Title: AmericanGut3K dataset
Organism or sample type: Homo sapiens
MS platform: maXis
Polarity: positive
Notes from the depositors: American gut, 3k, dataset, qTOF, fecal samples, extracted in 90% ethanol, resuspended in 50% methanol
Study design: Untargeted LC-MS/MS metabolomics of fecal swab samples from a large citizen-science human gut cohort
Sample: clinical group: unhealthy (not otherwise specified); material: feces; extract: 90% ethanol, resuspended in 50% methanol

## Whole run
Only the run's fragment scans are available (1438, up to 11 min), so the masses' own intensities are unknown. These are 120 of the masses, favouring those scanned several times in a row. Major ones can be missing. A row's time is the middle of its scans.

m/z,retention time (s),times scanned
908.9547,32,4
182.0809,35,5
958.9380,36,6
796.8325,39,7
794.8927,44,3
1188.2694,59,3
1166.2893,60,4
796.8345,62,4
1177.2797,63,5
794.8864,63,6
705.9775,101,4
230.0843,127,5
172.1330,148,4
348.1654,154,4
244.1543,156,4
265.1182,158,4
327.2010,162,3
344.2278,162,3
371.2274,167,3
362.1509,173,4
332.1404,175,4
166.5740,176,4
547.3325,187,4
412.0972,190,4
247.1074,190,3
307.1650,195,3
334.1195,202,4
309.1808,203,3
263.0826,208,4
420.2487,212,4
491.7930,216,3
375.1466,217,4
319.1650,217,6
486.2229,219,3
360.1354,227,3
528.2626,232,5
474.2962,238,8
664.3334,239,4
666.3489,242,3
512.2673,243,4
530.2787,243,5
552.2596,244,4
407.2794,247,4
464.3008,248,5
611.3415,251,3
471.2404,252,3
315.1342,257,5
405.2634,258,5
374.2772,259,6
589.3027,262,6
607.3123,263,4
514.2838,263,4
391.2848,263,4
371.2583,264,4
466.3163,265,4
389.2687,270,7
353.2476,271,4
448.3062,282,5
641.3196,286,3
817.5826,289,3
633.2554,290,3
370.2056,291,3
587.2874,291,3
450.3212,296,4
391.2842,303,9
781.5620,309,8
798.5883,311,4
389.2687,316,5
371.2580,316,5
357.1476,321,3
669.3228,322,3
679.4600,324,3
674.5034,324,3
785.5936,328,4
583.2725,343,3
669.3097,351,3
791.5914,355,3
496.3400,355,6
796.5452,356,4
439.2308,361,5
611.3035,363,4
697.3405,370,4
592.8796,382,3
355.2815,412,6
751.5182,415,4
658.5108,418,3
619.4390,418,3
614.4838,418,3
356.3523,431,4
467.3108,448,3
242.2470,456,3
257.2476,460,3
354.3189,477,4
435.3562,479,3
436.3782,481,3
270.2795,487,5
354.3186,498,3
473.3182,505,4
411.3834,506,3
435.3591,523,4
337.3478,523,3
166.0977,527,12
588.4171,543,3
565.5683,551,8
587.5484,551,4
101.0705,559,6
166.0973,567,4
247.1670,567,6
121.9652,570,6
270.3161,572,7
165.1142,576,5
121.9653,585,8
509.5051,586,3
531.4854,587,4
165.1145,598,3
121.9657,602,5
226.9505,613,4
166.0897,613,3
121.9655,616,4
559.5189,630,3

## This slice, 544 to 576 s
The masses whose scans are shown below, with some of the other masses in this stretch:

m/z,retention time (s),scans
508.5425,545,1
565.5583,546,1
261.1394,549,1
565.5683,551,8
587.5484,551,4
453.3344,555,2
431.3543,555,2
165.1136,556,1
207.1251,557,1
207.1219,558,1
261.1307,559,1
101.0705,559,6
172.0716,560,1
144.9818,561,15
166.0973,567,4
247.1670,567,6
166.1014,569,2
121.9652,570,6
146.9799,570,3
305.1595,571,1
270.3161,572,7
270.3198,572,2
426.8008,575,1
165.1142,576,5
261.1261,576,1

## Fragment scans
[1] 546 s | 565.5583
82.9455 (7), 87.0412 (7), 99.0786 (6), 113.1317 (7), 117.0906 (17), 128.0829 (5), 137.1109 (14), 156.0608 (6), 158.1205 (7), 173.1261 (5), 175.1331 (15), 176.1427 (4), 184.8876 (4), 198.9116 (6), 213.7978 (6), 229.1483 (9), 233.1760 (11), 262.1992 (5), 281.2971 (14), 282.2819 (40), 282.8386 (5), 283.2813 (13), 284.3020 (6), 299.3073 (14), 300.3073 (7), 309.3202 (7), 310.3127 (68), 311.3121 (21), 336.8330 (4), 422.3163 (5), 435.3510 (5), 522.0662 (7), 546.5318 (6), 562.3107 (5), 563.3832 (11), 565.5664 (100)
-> Low-mass fragments fit 117.0906 C6H13O2+, 113.1317 C8H17+. Formula: undetermined. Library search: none.

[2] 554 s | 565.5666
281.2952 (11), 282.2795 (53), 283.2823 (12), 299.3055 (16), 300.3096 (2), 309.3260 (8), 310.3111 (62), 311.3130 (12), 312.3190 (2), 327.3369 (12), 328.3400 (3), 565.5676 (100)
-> The ion is C36H73N2O2+.

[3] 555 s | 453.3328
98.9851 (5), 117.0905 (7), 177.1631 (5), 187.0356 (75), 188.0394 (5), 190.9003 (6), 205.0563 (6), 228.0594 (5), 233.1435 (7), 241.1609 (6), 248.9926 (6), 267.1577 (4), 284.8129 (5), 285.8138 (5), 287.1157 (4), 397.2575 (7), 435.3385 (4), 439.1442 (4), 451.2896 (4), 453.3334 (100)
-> Ion formula probably C23H50O6P+. A better scan would help confirm this.
Peak assignments: 117.0905: C6H13O2+ | 177.1631: C13H21+ | 187.0356: C4H12O6P+ | 453.3334: C23H50O6P+ (precursor)
Possible structures for C23H49O6P [M+H]+ (probability): 2,3-dihydroxypropyl icosyl hydrogen phosphate, CCCCCCCCCCCCCCCCCCCCOP(=O)(O)OCC(O)CO, p=0.32 | CCC(CC)(CCCCO)CCCCOCCCCC(CC)(CC)COP(=O)(O)O, p=0.03 | not listed, p=0.65

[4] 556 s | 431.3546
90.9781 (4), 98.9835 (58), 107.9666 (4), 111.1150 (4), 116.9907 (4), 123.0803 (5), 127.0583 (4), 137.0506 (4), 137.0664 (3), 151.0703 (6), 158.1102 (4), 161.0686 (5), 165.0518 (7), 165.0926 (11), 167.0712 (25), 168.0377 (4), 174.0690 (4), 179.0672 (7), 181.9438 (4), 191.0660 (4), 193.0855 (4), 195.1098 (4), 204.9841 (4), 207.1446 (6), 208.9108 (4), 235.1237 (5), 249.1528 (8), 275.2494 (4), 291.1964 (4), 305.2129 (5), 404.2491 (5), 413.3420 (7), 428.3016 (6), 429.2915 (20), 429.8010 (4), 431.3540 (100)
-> Losses from the precursor: H2O to 413.3420. Low-mass fragments fit 123.0803 C8H11O+. Formula: undetermined. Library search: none.

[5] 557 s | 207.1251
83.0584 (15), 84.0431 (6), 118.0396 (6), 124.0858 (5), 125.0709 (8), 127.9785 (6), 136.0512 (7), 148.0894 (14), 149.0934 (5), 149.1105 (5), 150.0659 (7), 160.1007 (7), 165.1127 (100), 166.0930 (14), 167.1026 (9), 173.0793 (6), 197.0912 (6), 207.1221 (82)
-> Low-mass fragments fit 165.1127 C8H13N4+, 125.0709 C6H9N2O+, 118.0396 C6H4N3+. Formula: undetermined. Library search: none.

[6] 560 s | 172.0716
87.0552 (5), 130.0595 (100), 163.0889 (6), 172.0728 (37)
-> Ion formula probably C6H10N3O3+. Some main peaks are unassigned, so the spectrum may be mixed.

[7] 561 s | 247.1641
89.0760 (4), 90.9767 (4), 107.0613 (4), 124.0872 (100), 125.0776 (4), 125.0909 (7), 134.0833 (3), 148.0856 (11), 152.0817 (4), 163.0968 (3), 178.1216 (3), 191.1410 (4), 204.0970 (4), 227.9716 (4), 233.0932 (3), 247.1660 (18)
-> Ion formula probably C11H23N2O4+. A better scan would help confirm this.

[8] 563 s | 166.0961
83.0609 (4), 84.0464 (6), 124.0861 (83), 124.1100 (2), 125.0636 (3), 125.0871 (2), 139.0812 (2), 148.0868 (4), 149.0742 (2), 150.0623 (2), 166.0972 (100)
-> Losses from the precursor: C2H2O to 124.0861. Low-mass fragments fit 124.0861 C6H10N3+. Formula: undetermined. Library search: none.

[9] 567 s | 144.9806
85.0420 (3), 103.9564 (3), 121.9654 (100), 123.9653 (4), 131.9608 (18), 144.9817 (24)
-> Reads as inorganic or metal-containing ion.

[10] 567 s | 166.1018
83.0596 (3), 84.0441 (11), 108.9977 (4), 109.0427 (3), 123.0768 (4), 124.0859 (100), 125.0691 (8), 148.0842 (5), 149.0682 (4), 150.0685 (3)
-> Formula: undetermined. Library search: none.

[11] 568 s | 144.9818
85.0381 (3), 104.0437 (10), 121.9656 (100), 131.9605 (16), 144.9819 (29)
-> Reads as inorganic or metal-containing ion.

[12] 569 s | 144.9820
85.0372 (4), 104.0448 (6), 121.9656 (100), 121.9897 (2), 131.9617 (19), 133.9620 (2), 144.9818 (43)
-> Reads as inorganic or metal-containing ion.

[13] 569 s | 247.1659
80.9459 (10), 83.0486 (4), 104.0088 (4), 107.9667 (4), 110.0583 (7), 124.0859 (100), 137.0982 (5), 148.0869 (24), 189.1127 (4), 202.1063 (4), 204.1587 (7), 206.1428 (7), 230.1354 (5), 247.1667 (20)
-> Ion formula probably C12H19N6+. A better scan would help confirm this.
Peak assignments: 124.0859: C6H10N3+ (loss of C6H9N3) | 148.0869: C8H10N3+ (loss of C4H9N3) | 247.1667: C12H19N6+ (precursor)

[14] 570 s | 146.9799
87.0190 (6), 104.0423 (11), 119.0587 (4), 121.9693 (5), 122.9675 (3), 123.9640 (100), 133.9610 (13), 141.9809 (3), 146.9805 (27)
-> Reads as inorganic or metal-containing ion.

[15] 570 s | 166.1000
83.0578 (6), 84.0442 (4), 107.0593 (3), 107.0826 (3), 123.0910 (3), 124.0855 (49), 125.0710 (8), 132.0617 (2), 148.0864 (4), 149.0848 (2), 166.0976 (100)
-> Formula: undetermined. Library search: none.

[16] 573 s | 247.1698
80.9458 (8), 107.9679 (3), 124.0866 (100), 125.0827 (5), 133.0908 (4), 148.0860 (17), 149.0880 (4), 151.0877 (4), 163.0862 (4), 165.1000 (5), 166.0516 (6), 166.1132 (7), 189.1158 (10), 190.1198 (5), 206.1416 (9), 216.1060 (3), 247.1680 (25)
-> Ion formula probably C16H23O2+. A better scan would help confirm this. Some main peaks are unassigned, so the spectrum may be mixed.

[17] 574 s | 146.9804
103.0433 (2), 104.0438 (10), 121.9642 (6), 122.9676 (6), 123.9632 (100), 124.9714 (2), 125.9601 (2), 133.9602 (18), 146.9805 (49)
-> Reads as inorganic or metal-containing ion.

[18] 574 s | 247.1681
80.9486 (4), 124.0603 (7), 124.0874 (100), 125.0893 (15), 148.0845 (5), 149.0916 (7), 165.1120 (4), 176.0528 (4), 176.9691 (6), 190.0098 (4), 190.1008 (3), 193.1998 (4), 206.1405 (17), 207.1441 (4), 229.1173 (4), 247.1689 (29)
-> Ion formula probably C16H23O2+. A better scan would help confirm this.

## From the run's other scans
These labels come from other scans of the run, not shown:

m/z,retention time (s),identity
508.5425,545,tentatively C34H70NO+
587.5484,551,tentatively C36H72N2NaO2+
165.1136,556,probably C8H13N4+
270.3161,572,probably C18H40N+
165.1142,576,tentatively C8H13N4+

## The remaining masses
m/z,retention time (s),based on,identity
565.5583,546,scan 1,not assigned
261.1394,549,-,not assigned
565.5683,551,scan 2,probably C36H73N2O2+
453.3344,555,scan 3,tentatively C23H50O6P+
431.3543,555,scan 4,not assigned
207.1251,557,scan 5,not assigned
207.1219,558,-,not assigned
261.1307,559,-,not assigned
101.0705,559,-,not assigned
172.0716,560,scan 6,tentatively C6H10N3O3+ (the spectrum may be mixed)
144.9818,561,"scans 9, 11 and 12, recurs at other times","probably an inorganic or metal-containing ion (perhaps background, or a peak's tail)"
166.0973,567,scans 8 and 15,not assigned
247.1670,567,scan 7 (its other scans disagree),tentatively C11H23N2O4+
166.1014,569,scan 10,not assigned
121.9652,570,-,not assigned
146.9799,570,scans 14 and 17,probably an inorganic or metal-containing ion
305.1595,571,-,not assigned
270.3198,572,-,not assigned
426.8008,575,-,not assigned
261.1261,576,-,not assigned